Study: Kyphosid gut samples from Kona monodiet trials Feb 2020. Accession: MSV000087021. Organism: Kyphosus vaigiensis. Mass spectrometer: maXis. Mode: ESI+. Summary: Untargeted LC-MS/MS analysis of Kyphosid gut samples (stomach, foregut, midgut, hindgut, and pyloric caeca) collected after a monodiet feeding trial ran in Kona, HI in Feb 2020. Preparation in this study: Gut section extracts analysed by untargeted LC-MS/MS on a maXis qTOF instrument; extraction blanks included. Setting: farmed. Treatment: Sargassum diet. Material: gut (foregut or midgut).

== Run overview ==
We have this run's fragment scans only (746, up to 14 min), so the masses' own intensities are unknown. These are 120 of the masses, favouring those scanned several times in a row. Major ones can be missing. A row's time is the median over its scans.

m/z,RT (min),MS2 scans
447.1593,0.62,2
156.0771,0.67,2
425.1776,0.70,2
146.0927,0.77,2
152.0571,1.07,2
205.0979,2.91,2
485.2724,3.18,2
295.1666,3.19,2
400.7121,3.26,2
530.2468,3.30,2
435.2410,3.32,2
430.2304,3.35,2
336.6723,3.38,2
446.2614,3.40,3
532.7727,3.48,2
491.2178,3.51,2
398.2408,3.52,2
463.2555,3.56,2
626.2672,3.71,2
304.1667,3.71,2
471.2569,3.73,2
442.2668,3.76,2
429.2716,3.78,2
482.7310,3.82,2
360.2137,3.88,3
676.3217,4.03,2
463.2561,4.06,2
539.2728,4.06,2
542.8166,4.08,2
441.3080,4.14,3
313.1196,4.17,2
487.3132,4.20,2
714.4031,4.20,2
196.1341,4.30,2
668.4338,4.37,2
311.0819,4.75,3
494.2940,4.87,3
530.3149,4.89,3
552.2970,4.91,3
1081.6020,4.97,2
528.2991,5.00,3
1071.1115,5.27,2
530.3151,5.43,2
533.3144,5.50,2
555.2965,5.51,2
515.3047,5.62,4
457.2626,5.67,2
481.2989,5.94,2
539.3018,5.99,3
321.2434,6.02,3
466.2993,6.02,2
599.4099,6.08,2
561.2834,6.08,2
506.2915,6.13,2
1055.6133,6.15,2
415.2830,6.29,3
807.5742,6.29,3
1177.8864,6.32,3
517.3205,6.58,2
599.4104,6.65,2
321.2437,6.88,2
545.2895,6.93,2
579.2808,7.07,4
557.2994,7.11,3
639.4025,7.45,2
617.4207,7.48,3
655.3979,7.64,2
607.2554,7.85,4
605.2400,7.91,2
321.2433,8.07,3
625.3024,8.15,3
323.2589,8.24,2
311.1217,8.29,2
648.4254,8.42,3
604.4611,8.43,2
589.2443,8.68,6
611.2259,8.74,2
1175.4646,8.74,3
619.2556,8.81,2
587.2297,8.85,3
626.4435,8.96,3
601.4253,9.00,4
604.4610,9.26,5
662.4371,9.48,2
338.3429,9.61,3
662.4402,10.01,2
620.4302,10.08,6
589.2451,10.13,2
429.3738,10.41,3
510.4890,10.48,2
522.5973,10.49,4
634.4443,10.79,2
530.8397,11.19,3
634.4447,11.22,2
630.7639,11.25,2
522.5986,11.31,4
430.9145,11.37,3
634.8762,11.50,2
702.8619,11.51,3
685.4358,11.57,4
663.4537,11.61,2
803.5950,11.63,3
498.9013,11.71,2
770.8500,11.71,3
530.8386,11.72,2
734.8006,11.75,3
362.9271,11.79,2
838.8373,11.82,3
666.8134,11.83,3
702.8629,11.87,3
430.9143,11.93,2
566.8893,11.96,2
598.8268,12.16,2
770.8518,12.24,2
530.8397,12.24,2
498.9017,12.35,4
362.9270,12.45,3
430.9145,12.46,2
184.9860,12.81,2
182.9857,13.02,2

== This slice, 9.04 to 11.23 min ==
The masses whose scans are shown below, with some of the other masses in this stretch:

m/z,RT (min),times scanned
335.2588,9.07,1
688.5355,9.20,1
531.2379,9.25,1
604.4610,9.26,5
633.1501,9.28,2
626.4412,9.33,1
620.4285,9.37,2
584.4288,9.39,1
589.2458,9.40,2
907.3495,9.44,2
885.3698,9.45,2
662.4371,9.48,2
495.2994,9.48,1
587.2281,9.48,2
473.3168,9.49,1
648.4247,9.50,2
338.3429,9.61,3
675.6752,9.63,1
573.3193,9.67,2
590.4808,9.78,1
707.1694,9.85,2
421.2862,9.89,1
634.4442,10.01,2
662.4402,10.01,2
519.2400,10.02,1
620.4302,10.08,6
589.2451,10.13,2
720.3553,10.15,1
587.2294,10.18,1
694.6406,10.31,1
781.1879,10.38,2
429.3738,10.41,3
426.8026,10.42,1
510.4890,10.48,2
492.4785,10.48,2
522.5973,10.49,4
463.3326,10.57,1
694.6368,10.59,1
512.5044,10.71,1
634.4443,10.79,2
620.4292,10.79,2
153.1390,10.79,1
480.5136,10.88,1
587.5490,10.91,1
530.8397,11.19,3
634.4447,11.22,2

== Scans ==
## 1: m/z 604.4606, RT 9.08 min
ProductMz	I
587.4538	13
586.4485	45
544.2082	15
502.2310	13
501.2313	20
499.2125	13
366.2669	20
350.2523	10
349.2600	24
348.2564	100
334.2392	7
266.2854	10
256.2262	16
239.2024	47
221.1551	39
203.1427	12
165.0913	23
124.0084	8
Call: [M+H]+ of C33H65NO6S; a weak lead is CCCCCC=CCCCCCCC(O)C(=O)NC(CS(=O)(=O)O)C(O)CCCCCCCCCCCCCCC or something close to it. Confidence 0.52. Likely class: Fatty Acyls.
Peaks: 165.0913 = C10H13O2+ | 203.1427 = C14H19O+ | 256.2262 = C15H30NO2+ | 266.2854 = C18H36N+ | 334.2392 = C17H36NO3S+ | 348.2564 = C18H38NO3S+ | 350.2523 = C17H36NO6+ | 366.2669 = C18H40NO4S+ | 586.4485 = C33H64NO5S+ (H2O lost)
Possible structures for C33H65NO6S [M+H]+ (probability): CCCCCC=CCCCCCCC(O)C(=O)NC(CS(=O)(=O)O)C(O)CCCCCCCCCCCCCCC, p=0.10 | CC(C)CCCCCCCCCCCCC(O)C(CS(=O)(=O)O)NC(=O)C(=O)CCCCCCCCCCC(C)C, p=0.03 | something else, p=0.87

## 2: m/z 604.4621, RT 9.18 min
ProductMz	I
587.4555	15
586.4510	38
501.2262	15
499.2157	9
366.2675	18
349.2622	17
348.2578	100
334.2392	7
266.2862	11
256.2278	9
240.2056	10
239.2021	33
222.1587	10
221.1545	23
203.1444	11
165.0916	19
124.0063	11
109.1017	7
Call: [M+H]+ of C33H65NO6S; a weak lead is CCCCCC=CCCCCCCC(O)C(=O)NC(CS(=O)(=O)O)C(O)CCCCCCCCCCCCCCC or something close to it. Confidence 0.52.
Peaks: 109.1017 = C8H13+ | 124.0063 = C2H6NO3S+ | 165.0916 = C10H13O2+ | 221.1545 = C14H21O2+ | 256.2278 = C15H30NO2+ | 334.2392 = C17H36NO3S+ | 348.2578 = C18H38NO3S+ | 366.2675 = C18H40NO4S+ | 586.4510 = C33H64NO5S+ (H2O lost)
Possible structures for C33H65NO6S [M+H]+ (probability): CCCCCC=CCCCCCCC(O)C(=O)NC(CS(=O)(=O)O)C(O)CCCCCCCCCCCCCCC, p=0.10 | CC(C)CCCCCCCCCCCCC(O)C(CS(=O)(=O)O)NC(=O)C(=O)CCCCCCCCCCC(C)C, p=0.03 | something else, p=0.87

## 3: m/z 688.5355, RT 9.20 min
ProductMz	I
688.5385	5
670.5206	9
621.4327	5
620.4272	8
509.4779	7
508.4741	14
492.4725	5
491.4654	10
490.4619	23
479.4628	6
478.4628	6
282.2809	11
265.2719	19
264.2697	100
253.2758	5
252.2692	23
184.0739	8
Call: Tentatively the lipid HexCer 32:1;O3 (C38H73NO9, [M+H]+). Confidence 0.67.
Peaks: 252.2692 = C17H34N+ | 264.2697 = C18H34N+ | 282.2809 = C18H36NO+ | 478.4628 = C31H60NO2+ | 479.4628 = C35H59+ | 490.4619 = C32H60NO2+ | 508.4741 = C32H62NO3+ | 688.5385 = C38H74NO9+ precursor

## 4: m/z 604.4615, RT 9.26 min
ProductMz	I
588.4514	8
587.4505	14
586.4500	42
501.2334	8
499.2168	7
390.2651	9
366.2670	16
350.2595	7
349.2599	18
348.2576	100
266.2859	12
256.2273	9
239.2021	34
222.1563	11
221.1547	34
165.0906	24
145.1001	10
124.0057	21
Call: [M+H]+ of C33H65NO6S; a weak lead is CCCCCC=CCCCCCCC(O)C(=O)NC(CS(=O)(=O)O)C(O)CCCCCCCCCCCCCCC or something close to it. Confidence 0.52. Likely class: Fatty Acyls.
Peaks: 124.0057 = C2H6NO3S+ | 165.0906 = C10H13O2+ | 221.1547 = C14H21O2+ | 239.2021 = C15H27O2+ | 256.2273 = C15H30NO2+ | 266.2859 = C18H36N+ | 348.2576 = C18H38NO3S+ | 366.2670 = C18H40NO4S+ | 390.2651 = C20H40NO4S+ | 586.4500 = C33H64NO5S+ (H2O lost)
Possible structures for C33H65NO6S [M+H]+ (probability): CCCCCC=CCCCCCCC(O)C(=O)NC(CS(=O)(=O)O)C(O)CCCCCCCCCCCCCCC, p=0.10 | CC(C)CCCCCCCCCCCCC(O)C(CS(=O)(=O)O)NC(=O)C(=O)CCCCCCCCCCC(C)C, p=0.03 | something else, p=0.87

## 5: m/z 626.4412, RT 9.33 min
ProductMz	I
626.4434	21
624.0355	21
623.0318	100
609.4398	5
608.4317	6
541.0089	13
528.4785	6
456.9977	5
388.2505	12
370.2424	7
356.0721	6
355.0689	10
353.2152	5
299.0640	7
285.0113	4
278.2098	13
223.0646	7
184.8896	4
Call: This mass peaks at the same time as that of scan 1, and the two masses fit one molecule, C33H65NO6S, as [M+H]+ there and [M+Na]+ here. The ion is then C33H65NNaO6S+.

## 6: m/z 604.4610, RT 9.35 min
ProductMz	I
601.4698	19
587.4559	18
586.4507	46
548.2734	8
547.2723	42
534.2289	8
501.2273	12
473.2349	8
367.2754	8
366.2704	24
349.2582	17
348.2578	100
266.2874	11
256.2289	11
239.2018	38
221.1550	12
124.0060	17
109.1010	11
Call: Mass differences fit H2O to 586.4507. Fragments with one fitting formula: 109.1010 C8H13+.

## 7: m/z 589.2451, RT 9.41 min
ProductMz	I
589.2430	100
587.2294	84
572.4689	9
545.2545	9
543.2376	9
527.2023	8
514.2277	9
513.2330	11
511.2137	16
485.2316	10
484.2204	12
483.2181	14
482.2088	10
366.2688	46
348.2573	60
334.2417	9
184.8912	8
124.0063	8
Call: Mass differences fit CO2 to 545.2545, CH2O2 to 543.2376.

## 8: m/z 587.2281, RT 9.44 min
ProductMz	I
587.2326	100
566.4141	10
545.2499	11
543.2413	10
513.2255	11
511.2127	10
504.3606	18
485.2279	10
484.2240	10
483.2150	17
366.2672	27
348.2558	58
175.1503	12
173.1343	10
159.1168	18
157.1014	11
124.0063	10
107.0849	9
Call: Mass differences fit C2H2O3 to 513.2255. Fragments with one fitting formula: 159.1168 C12H15+, 157.1014 C12H13+, 107.0849 C8H11+.

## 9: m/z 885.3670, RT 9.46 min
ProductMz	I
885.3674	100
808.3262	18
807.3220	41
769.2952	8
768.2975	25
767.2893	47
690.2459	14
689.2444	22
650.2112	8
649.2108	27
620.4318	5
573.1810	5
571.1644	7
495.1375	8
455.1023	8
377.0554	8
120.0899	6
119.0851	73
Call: [M+H]+ of C53H58O8P2; best candidate, uncertain: CC(C)(c1ccccc1)c1ccc(OP2(=O)OCC3(CO2)COP(=O)(Oc2ccc(C(C)(C)c4ccccc4)cc2C(C)(C)c2ccccc2)OC3)c(C(C)(C)c2ccccc2)c1. Confidence 0.55.
Peaks: 119.0851 = C9H11+ | 690.2459 = C45H40O3P2+• | 807.3220 = C47H53O8P2+ (C6H6 lost) | 885.3674 = C53H59O8P2+ precursor
Possible structures for C53H58O8P2 [M+H]+ (probability): CC(C)(c1ccccc1)c1ccc(OP2(=O)OCC3(CO2)COP(=O)(Oc2ccc(C(C)(C)c4ccccc4)cc2C(C)(C)c2ccccc2)OC3)c(C(C)(C)c2ccccc2)c1, p=0.55 | something else, p=0.45

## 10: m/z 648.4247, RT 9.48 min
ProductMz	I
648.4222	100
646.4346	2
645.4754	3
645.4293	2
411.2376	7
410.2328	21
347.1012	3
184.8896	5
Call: Candidate ion formulas, none certain: C33H63NO9P+ 0.12.

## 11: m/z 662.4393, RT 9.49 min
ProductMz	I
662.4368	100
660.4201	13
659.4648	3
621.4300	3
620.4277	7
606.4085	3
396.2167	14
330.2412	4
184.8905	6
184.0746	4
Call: Tentatively the lipid PS O-28:2 (C34H64NO9P, [M+H]+).

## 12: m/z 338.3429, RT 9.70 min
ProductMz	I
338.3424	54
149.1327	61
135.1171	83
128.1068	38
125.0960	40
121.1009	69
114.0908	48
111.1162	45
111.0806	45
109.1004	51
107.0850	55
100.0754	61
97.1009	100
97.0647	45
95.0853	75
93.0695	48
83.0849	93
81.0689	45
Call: Ion C22H44NO+, likely [M+H]+ of C22H43NO; structure open. Confidence 0.97.
Peaks: 83.0849 = C6H11+ | 93.0695 = C7H9+ | 95.0853 = C7H11+ | 97.0647 = C6H9O+ | 97.1009 = C7H13+ | 100.0754 = C5H10NO+ | 107.0850 = C8H11+ | 109.1004 = C8H13+ | 111.0806 = C7H11O+ | 111.1162 = C8H15+ | 114.0908 = C6H12NO+ | 121.1009 = C9H13+ | 125.0960 = C8H13O+ | 128.1068 = C7H14NO+ | 135.1171 = C10H15+ | 149.1327 = C11H17+ | 338.3424 = C22H44NO+ precursor

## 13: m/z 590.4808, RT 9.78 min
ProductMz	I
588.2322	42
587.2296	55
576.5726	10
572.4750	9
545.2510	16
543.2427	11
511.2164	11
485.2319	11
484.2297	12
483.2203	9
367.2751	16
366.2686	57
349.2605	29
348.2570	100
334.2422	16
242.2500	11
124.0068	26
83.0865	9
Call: Likely 3-hydroxy-2-(pentadecanoylamino)octadecane-1-sulfonic acid, CCCCCCCCCCCCCCCC(O)C(CS(=O)(=O)O)NC(=O)CCCCCCCCCCCCCC or a close isomer (C33H67NO5S, [M+H]+).

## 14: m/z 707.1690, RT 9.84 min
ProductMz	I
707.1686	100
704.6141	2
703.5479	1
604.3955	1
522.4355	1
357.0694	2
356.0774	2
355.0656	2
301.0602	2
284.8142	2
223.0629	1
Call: Reads as siloxane background ion. A better scan would help confirm this. Confidence 0.93.

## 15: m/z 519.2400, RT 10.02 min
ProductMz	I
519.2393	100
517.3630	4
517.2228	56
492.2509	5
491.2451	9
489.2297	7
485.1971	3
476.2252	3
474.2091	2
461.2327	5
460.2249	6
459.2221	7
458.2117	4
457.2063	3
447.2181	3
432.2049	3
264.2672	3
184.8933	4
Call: Ion formula probably C32H31N4O3+.

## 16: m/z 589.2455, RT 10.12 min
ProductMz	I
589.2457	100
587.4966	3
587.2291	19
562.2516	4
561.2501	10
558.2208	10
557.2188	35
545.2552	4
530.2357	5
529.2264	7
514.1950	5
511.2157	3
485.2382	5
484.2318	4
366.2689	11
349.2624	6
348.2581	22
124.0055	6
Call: Mass differences fit CO to 561.2501, CH4O to 557.2188, CO2 to 545.2552.

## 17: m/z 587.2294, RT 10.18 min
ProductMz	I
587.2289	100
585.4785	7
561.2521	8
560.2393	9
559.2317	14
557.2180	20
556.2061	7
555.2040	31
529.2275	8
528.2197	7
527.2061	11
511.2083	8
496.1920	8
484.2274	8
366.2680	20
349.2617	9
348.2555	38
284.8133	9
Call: Mass differences fit CO to 559.2317, CH2O to 557.2180, CH4O to 555.2040, C2H4O2 to 527.2061.

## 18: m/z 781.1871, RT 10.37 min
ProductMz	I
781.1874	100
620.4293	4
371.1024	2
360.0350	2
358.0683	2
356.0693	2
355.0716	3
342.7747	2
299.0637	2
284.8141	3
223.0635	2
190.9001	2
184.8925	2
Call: Reads as siloxane background ion. A better scan would help confirm this. Confidence 0.93.

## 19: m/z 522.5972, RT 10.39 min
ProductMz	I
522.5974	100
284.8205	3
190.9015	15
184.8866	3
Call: Ion formula probably C36H76N+.

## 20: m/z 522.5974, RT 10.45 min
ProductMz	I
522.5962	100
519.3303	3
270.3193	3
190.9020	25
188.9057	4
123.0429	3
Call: Ion formula probably C36H76N+.

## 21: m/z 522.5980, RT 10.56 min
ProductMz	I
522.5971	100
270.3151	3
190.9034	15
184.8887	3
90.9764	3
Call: Ion formula probably C36H76N+.

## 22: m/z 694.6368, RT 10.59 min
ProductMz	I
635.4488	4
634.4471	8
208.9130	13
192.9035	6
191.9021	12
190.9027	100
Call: Reads as inorganic or metal-containing ion. Confidence 0.80.

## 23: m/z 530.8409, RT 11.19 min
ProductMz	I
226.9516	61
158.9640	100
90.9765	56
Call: Likely salt cluster ion: C5H9O12Cl2Na7K+. Confidence 0.85.

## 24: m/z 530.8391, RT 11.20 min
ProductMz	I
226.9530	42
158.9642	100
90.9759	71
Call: Likely salt cluster ion: C5H9O12Cl2Na7K+. Confidence 0.85.

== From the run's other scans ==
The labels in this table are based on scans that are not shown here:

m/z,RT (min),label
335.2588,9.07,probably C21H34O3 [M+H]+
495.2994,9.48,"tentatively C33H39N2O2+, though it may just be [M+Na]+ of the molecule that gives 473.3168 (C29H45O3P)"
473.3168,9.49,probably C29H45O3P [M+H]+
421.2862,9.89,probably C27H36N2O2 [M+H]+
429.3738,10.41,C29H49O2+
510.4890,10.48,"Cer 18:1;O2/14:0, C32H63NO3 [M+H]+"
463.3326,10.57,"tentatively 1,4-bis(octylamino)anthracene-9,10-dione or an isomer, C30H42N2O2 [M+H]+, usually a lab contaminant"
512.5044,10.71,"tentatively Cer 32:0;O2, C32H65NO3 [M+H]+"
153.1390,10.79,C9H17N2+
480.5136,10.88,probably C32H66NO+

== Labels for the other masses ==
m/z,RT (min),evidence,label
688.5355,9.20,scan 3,"tentatively HexCer 32:1;O3, C38H73NO9 [M+H]+"
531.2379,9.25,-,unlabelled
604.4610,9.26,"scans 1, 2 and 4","tentatively CCCCCC=CCCCCCCC(O)C(=O)NC(CS(=O)(=O)O)C(O)CCCCCCCCCCCCCCC or an isomer, C33H65NO6S [M+H]+"
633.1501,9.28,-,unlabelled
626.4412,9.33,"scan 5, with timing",probably [M+Na]+ of the molecule that gives 604.4610 (C33H65NO6S)
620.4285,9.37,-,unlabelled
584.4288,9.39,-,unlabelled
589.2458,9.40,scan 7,unlabelled
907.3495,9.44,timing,"probably [M+Na]+ of the molecule that gives 885.3698 (C53H58O8P2), usually a lab contaminant"
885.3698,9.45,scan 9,"tentatively CC(C)(c1ccccc1)c1ccc(OP2(=O)OCC3(CO2)COP(=O)(Oc2ccc(C(C)(C)c4ccccc4)cc2C(C)(C)c2ccccc2)OC3)c(C(C)(C)c2ccccc2)c1, C53H58O8P2 [M+H]+, usually a lab contaminant"
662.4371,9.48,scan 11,"tentatively PS O-28:2, C34H64NO9P [M+H]+"
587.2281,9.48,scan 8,unlabelled
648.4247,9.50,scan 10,unlabelled
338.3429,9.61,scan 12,probably C22H43NO [M+H]+
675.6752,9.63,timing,probably [2M+H]+ of the molecule that gives 338.3429 (C22H43NO)
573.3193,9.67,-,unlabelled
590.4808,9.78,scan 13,"likely 3-hydroxy-2-(pentadecanoylamino)octadecane-1-sulfonic acid or an isomer, C33H67NO5S [M+H]+"
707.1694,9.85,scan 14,probably a siloxane background ion
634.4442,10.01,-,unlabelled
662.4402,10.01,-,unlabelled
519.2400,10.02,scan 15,tentatively C32H31N4O3+
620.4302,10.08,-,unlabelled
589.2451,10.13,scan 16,unlabelled
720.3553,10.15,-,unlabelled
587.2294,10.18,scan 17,unlabelled
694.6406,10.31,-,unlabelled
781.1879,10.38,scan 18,probably a siloxane background ion
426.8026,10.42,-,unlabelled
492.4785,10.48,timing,probably [M+H-H2O]+ of the molecule that gives 510.4890 (Cer 18:1;O2/14:0)
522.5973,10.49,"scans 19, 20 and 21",tentatively C36H76N+
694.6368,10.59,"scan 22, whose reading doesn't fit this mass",unlabelled
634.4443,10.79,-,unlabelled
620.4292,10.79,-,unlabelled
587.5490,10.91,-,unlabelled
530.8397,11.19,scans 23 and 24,probably a salt cluster ion
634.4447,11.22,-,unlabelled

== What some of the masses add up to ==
- At 9.26 min, 2 masses probably come from one molecule, tentatively CCCCCC=CCCCCCCC(O)C(=O)NC(CS(=O)(=O)O)C(O)CCCCCCCCCCCCCCC or an isomer (C33H65NO6S): 604.4610 [M+H]+ and 626.4412 [M+Na]+.
- At 9.45 min, 2 masses probably come from one molecule, tentatively CC(C)(c1ccccc1)c1ccc(OP2(=O)OCC3(CO2)COP(=O)(Oc2ccc(C(C)(C)c4ccccc4)cc2C(C)(C)c2ccccc2)OC3)c(C(C)(C)c2ccccc2)c1 (C53H58O8P2), usually a lab contaminant: 885.3698 [M+H]+ and 907.3495 [M+Na]+.
- At 9.61 min, 2 masses probably come from one molecule, C22H43NO: 338.3429 [M+H]+ and 675.6752 [2M+H]+.
- At 10.48 min, 2 masses probably come from one molecule, Cer 18:1;O2/14:0 (C32H63NO3): 510.4890 [M+H]+ and 492.4785 [M+H-H2O]+.